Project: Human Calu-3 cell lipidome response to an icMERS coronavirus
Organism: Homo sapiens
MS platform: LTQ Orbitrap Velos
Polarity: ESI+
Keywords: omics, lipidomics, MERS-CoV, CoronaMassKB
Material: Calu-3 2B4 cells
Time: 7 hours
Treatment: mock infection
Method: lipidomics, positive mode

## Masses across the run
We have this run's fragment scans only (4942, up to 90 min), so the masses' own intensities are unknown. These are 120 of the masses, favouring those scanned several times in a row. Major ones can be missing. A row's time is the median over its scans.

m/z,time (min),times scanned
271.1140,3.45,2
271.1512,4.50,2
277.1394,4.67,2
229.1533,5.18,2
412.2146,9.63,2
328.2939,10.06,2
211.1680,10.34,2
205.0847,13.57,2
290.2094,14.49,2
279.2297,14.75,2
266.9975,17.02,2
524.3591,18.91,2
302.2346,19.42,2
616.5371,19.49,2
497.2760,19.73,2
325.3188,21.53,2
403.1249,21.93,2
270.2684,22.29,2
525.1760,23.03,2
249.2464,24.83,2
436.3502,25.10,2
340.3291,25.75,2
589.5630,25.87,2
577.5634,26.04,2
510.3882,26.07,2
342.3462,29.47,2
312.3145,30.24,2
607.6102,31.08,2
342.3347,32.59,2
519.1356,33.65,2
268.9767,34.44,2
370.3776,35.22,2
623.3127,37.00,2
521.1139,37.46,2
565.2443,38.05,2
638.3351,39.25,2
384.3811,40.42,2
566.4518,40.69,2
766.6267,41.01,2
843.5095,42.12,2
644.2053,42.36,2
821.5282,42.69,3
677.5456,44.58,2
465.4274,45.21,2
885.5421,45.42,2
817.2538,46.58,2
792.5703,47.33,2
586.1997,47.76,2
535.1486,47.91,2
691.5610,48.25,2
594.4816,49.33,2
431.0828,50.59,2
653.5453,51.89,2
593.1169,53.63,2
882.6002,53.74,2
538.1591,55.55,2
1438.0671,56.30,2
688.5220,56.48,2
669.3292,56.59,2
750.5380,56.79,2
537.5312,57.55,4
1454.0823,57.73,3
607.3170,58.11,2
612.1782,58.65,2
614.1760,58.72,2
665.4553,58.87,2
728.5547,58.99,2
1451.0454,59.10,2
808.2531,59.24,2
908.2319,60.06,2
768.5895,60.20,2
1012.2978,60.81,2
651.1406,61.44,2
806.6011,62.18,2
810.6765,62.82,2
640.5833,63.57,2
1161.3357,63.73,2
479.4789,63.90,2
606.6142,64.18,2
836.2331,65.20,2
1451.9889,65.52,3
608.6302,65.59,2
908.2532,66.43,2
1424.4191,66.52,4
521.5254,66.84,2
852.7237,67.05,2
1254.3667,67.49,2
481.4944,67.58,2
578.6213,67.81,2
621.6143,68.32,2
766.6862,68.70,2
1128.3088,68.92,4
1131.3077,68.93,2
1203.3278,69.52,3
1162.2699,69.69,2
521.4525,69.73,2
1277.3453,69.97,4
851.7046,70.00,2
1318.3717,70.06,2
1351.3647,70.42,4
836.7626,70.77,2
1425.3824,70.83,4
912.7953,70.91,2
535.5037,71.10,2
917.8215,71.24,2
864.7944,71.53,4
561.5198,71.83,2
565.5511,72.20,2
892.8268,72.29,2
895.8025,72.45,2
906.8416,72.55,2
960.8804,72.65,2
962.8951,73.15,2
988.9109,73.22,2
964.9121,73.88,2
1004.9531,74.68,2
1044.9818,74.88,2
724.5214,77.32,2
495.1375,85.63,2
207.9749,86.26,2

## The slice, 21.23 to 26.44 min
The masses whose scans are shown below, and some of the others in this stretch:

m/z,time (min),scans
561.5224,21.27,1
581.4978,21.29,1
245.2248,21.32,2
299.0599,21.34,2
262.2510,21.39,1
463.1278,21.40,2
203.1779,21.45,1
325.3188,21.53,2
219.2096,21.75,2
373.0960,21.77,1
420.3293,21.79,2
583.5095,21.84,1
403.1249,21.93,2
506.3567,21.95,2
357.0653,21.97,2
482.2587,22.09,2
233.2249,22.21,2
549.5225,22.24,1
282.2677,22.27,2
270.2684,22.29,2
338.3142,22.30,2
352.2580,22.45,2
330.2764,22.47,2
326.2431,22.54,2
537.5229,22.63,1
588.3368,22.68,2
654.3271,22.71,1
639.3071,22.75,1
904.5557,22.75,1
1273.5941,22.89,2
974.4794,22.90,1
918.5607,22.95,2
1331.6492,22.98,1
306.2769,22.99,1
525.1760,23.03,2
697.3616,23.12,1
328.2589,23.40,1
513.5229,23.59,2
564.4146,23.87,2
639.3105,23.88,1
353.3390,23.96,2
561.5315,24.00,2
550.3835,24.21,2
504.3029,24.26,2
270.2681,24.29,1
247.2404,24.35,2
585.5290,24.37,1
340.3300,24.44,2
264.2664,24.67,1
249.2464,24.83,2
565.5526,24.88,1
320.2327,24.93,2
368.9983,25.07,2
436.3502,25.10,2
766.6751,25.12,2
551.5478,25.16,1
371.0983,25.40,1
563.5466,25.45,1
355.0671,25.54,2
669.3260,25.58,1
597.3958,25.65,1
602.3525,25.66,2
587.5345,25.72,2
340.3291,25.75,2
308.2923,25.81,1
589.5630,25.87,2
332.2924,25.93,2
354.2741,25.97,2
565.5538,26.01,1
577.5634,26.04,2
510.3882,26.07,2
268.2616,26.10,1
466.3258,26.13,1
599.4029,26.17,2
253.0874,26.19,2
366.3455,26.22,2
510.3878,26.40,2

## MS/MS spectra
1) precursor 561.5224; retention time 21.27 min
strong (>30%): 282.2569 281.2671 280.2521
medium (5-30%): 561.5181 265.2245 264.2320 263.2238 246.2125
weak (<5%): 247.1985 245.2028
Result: Tentative composition C36H67N2O2+. What was isolated is the M+2 isotope of that ion.

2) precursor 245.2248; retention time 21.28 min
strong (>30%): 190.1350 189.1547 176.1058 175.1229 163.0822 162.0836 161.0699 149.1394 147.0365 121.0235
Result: Tentative composition C18H29+. This ion alone may not settle the call. Some main peaks are unassigned, so the spectrum may be mixed.

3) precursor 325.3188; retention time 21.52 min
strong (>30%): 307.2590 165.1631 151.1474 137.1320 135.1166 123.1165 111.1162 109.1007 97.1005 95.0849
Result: Tentative composition C20H41N2O+.
Peak assignments: 95.0849: C7H11+; 97.1005: C7H13+; 109.1007: C8H13+; 111.1162: C8H15+; 123.1165: C9H15+; 135.1166: C10H15+; 137.1320: C10H17+; 151.1474: C11H19+; 165.1631: C12H21+

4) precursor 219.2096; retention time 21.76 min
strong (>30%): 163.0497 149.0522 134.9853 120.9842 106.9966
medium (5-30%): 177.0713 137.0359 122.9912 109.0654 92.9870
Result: The ion is C16H27+. This scan alone may not settle the call. Some main peaks are unassigned, so the spectrum may be mixed.

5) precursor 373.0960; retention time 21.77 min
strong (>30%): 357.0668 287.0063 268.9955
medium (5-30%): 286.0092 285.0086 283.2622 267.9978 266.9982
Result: Formula candidates: C13H17N4O9+ 0.27.

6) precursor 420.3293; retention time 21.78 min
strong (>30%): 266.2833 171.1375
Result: Tentative composition C22H46NO6+.
Peak assignments: 171.1375: C10H19O2+; 266.2833: C18H36N+

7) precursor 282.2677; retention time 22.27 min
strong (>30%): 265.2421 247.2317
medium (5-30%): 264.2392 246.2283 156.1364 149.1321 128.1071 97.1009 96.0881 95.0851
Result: Tentative composition C18H34NO+. What was isolated is the M+2 isotope of that ion.

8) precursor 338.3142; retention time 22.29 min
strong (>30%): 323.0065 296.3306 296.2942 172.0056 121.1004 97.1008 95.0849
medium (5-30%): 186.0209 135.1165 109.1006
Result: Low-mass fragments fit 135.1165 C10H15+, 121.1004 C9H13+, 109.1006 C8H13+, 97.1008 C7H13+, 95.0849 C7H11+.

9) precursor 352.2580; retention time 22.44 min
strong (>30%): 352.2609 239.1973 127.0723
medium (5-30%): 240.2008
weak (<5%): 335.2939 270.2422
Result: The ion is C22H35NNaO+. This ion alone may not settle the call.

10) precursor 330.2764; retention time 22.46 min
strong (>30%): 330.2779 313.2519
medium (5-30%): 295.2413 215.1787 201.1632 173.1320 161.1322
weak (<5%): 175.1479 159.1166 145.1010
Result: The ion is C22H36NO+.
Peak assignments: 145.1010: C11H13+; 159.1166: C12H15+; 161.1322: C12H17+; 173.1320: C13H17+; 175.1479: C13H19+; 201.1632: C15H21+; 215.1787: C16H23+; 295.2413: C22H31+; 313.2519: C22H33O+; 330.2779: C22H36NO+ (precursor)

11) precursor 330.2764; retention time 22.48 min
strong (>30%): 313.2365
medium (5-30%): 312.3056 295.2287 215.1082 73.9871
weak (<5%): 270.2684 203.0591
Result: The ion is C22H36NO+. This scan alone may not settle the call. Some main peaks are unassigned, so the spectrum may be mixed.

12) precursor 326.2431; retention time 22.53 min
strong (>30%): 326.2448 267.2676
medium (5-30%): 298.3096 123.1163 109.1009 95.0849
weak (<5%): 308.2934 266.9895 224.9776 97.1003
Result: Low-mass fragments fit 123.1163 C9H15+, 109.1009 C8H13+, 97.1003 C7H13+, 95.0849 C7H11+.

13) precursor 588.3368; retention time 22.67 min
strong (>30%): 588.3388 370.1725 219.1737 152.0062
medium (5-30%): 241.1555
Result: [M+Na]+ of C33H47N3O5, probably CC(C)(C)c1cc(Cn2c(=O)[nH]c(=O)n(Cc3cc(C(C)(C)C)c(O)c(C(C)(C)C)c3)c2=O)cc(C(C)(C)C)c1O.
Chance of each structure for C33H47N3O5 [M+Na]+: CC(C)(C)c1cc(Cn2c(=O)[nH]c(=O)n(Cc3cc(C(C)(C)C)c(O)c(C(C)(C)C)c3)c2=O)cc(C(C)(C)C)c1O, p=0.75; other, p=0.25
Peak assignments: 152.0062: C3H3N3NaO3+; 219.1737: C15H23O+; 241.1555: C15H22NaO+; 370.1725: C18H25N3NaO4+; 588.3388: C33H47N3NaO5+ (precursor)

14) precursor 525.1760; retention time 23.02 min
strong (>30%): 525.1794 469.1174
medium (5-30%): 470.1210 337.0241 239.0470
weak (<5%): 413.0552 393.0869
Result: Ion C25H35O8P2+, likely [M+H]+ of C25H34O8P2; structure open.
Chance of each structure for C25H34O8P2 [M+H]+: CC(C)(C)c1ccc(OP2(=O)OCC3(CO2)COP(=O)(Oc2ccc(C(C)(C)C)cc2)OC3)cc1 (in silico), p=0.12; CC(C)(C)c1ccccc1OP1(=O)OCC2(CO1)COP(=O)(Oc1ccccc1C(C)(C)C)OC2 (in silico), p=0.05; other, p=0.83
Peak assignments: 239.0470: C11H12O4P+; 337.0241: C11H15O8P2+; 393.0869: C22H18O5P+; 413.0552: C17H19O8P2+; 469.1174: C21H27O8P2+; 525.1794: C25H35O8P2+ (precursor)

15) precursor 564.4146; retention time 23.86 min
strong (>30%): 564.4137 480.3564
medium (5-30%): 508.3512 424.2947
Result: Tentative composition C35H54N3O3+.
Peak assignments: 424.2947: C26H38N3O2+; 480.3564: C30H46N3O2+; 508.3512: C31H46N3O3+; 564.4137: C35H54N3O3+ (precursor)

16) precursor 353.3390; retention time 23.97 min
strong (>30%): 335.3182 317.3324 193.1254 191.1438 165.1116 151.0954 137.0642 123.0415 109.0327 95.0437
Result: The ion is C23H45O2+. This scan alone may not settle the call. Some main peaks are unassigned, so the spectrum may be mixed.

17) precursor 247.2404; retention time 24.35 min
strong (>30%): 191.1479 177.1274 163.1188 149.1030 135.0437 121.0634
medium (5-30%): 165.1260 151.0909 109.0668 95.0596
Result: The ion is C18H31+. This scan alone may not settle the call. Some main peaks are unassigned, so the spectrum may be mixed.

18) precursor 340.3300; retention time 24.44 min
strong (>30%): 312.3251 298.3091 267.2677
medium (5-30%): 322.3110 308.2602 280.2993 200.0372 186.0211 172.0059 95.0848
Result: Formula candidates: C20H42N3O+ 0.70. The first would be C20H41N3O as [M+H]+. Assuming C20H42N3O+: assigned ions: 298.3091 C19H40NO+, 280.2993 C19H38N+, 267.2677 C18H35O+, 95.0848 C7H11+.

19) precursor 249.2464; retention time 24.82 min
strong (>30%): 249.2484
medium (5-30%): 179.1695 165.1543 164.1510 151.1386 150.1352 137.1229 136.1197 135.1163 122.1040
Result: Not annotated.

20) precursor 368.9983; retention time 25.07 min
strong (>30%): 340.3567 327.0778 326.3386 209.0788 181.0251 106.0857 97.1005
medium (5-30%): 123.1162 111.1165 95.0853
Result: Low-mass fragments fit 123.1162 C9H15+, 111.1165 C8H15+, 106.0857 C4H12NO2+, 97.1005 C7H13+, 95.0853 C7H11+.

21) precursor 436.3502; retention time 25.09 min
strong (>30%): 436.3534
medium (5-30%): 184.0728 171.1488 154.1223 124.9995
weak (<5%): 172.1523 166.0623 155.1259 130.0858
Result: Tentative composition C23H51NO4P+. This scan alone may not settle the call.
Chance of each structure: 2-[hydroxy(octadecoxy)phosphoryl]oxyethyl-trimethylazanium, CCCCCCCCCCCCCCCCCCOP(=O)([O-])OCC[N+](C)(C)C as [M+H]+, p=0.26; CCCCCCCCCCCCCCCCC(C)OP(=O)(O)OCC[N+](C)(C)C as [M+H]+, p=0.03; other, p=0.71
Peak assignments: 124.9995: C2H6O4P+; 154.1223: C9H16NO+; 166.0623: C5H13NO3P+; 184.0728: C5H15NO4P+; 436.3534: C23H51NO4P+ (precursor)

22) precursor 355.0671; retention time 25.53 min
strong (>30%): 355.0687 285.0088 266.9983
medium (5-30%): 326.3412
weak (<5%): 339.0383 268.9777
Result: Likely siloxane background ion.

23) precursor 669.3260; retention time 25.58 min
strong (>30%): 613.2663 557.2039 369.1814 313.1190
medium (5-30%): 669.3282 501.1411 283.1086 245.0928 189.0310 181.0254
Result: Mass differences fit C4H8 to 613.2663. Formula candidates: C41H46N2NaO5+ 0.30.

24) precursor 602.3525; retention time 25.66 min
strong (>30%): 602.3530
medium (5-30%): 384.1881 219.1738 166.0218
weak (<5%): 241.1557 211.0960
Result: [M+Na]+ of C34H49N3O5, probably Cn1c(=O)n(Cc2cc(C(C)(C)C)c(O)c(C(C)(C)C)c2)c(=O)n(Cc2cc(C(C)(C)C)c(O)c(C(C)(C)C)c2)c1=O.
Chance of each structure for C34H49N3O5 [M+Na]+: Cn1c(=O)n(Cc2cc(C(C)(C)C)c(O)c(C(C)(C)C)c2)c(=O)n(Cc2cc(C(C)(C)C)c(O)c(C(C)(C)C)c2)c1=O, p=0.77; other, p=0.23
Peak assignments: 166.0218: C4H5N3NaO3+; 211.0960: C11H15O4+; 219.1738: C15H23O+; 241.1557: C15H22NaO+; 384.1881: C19H27N3NaO4+; 602.3530: C34H49N3NaO5+ (precursor)

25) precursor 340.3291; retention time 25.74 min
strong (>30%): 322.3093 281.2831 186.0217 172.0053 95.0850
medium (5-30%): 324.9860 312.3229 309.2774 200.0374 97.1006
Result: Low-mass fragments fit 97.1006 C7H13+, 95.0850 C7H11+.

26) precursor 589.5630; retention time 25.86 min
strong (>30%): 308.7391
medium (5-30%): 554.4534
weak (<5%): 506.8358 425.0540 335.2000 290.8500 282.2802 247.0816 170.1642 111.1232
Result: Tentative composition C38H73N2O2+. This scan alone may not settle the call. Some main peaks are unassigned, so the spectrum may be mixed.

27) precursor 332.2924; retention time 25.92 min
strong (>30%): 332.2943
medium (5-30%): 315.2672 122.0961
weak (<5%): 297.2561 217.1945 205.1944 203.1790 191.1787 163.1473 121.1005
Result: A weak lead: FA 22:4 amide, C22H37NO, [M+H]+.
Peak assignments: 121.1005: C9H13+; 122.0961: C8H12N+; 163.1473: C12H19+; 191.1787: C14H23+; 203.1790: C15H23+; 205.1944: C15H25+; 217.1945: C16H25+; 297.2561: C22H33+; 315.2672: C22H35O+; 332.2943: C22H38NO+ (precursor)

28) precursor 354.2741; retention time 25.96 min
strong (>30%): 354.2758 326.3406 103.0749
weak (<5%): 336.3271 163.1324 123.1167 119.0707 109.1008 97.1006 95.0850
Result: Appears at about the same time as scan 27, and the two masses fit one molecule, C22H37NO, as [M+H]+ there and [M+Na]+ here. That would make the ion C22H37NNaO+.

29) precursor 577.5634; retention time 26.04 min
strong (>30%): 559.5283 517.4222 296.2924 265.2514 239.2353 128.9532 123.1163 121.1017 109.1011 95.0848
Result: Low-mass fragments fit 123.1163 C9H15+, 109.1011 C8H13+, 95.0848 C7H11+. Formula candidates: C37H73N2O2+ 0.14.

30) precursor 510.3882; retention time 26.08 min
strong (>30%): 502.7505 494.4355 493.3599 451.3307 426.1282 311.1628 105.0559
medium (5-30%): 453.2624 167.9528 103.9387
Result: The ion is C26H57NO6P+. This scan alone may not settle the call.

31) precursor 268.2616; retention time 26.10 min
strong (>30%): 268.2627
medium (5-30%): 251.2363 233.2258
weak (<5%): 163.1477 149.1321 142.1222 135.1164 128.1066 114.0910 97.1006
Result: The ion is C17H34NO+.
Peak assignments: 97.1006: C7H13+; 114.0910: C6H12NO+; 128.1066: C7H14NO+; 135.1164: C10H15+; 142.1222: C8H16NO+; 233.2258: C17H29+; 251.2363: C17H31O+; 268.2627: C17H34NO+ (precursor)

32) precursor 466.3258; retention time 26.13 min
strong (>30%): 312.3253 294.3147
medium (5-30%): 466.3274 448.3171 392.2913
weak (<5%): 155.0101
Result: Ion C23H49NO6P+, likely [M+H]+ of C23H48NO6P; structure open.
Peak assignments: 155.0101: C3H8O5P+; 294.3147: C20H40N+; 312.3253: C20H42NO+; 392.2913: C20H43NO4P+; 448.3171: C23H47NO5P+; 466.3274: C23H49NO6P+ (precursor)

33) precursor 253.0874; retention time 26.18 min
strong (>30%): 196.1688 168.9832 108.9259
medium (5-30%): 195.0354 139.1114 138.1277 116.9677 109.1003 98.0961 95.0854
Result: Low-mass fragments fit 139.1114 C9H15O+, 109.1003 C8H13+, 95.0854 C7H11+.

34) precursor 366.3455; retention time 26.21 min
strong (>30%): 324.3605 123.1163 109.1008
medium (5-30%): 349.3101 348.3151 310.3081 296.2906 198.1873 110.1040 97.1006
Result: Low-mass fragments fit 123.1163 C9H15+, 109.1008 C8H13+, 97.1006 C7H13+.

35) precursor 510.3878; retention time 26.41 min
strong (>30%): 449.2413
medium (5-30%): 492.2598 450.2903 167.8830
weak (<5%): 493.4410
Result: The ion is C26H57NO6P+. This scan alone may not settle the call. Some main peaks are unassigned, so the spectrum may be mixed.

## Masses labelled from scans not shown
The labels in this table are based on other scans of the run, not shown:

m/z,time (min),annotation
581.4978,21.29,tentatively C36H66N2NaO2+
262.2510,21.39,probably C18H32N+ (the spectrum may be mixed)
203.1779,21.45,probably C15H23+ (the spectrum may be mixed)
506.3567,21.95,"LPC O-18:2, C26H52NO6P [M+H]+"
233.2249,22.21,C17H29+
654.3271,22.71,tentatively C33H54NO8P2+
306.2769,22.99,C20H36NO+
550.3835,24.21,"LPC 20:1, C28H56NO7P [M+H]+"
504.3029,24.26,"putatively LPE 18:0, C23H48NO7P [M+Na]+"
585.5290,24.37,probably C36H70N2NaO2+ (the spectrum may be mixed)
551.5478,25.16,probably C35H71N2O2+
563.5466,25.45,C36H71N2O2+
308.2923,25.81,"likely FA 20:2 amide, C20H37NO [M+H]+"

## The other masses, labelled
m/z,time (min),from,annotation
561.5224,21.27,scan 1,perhaps an isotope peak of C36H67N2O2+
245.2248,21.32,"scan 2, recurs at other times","tentatively C18H29+ (the spectrum may be mixed) (perhaps background, or a peak's tail)"
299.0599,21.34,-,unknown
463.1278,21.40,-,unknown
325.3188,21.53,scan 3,tentatively C20H41N2O+
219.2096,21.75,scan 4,probably C16H27+ (the spectrum may be mixed)
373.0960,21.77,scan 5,unknown
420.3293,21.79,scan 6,tentatively C22H46NO6+
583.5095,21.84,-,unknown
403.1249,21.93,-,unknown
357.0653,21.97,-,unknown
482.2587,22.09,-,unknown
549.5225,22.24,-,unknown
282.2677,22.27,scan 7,perhaps an isotope peak of C18H34NO+
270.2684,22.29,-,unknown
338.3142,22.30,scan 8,unknown
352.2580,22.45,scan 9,probably C22H35NNaO+
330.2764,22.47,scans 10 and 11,C22H36NO+
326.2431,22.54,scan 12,unknown
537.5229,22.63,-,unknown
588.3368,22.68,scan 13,"likely CC(C)(C)c1cc(Cn2c(=O)[nH]c(=O)n(Cc3cc(C(C)(C)C)c(O)c(C(C)(C)C)c3)c2=O)cc(C(C)(C)C)c1O, C33H47N3O5 [M+Na]+, usually a lab contaminant"
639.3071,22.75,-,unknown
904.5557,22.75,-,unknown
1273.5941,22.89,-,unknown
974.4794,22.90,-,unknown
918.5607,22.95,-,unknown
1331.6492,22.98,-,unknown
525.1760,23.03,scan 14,probably C25H34O8P2 [M+H]+
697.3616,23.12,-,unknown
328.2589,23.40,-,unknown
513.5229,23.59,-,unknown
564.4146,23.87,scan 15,tentatively C35H54N3O3+
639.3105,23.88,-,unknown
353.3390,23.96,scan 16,probably C23H45O2+ (the spectrum may be mixed)
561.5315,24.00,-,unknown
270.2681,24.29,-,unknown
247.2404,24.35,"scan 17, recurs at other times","probably C18H31+ (the spectrum may be mixed) (perhaps background, or a peak's tail)"
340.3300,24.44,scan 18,unknown
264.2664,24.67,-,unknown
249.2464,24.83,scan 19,unknown
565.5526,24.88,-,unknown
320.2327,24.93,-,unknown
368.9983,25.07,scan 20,unknown
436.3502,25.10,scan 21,tentatively C23H51NO4P+
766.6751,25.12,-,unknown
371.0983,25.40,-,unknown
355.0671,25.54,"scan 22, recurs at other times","probably a siloxane background ion (perhaps background, or a peak's tail)"
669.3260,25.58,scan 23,unknown
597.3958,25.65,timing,"probably [M+NH4]+ of the molecule that gives 602.3525 (C34H49N3O5), usually a lab contaminant"
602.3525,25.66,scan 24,"likely Cn1c(=O)n(Cc2cc(C(C)(C)C)c(O)c(C(C)(C)C)c2)c(=O)n(Cc2cc(C(C)(C)C)c(O)c(C(C)(C)C)c2)c1=O, C34H49N3O5 [M+Na]+, usually a lab contaminant"
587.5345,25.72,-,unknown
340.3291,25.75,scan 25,unknown
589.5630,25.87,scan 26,tentatively C38H73N2O2+ (the spectrum may be mixed)
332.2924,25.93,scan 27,"tentatively FA 22:4 amide, C22H37NO [M+H]+"
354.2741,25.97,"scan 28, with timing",probably [M+Na]+ of the molecule that gives 332.2924 (tentatively FA 22:4 amide)
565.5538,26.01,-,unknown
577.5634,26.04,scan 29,unknown
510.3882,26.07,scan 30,probably C26H57NO6P+
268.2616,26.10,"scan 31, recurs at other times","C17H34NO+ (perhaps background, or a peak's tail)"
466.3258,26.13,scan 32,probably C23H48NO6P [M+H]+
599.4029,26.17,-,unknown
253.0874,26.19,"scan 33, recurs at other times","unknown (perhaps background, or a peak's tail)"
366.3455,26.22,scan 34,unknown
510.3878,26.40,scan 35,probably C26H57NO6P+ (the spectrum may be mixed)

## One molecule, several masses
- At 25.66 min, 2 masses probably come from one molecule, likely Cn1c(=O)n(Cc2cc(C(C)(C)C)c(O)c(C(C)(C)C)c2)c(=O)n(Cc2cc(C(C)(C)C)c(O)c(C(C)(C)C)c2)c1=O (C34H49N3O5), usually a lab contaminant: 602.3525 [M+Na]+ and 597.3958 [M+NH4]+.
- At 25.93 min, 2 masses probably come from one molecule, tentatively FA 22:4 amide (C22H37NO): 332.2924 [M+H]+ and 354.2741 [M+Na]+.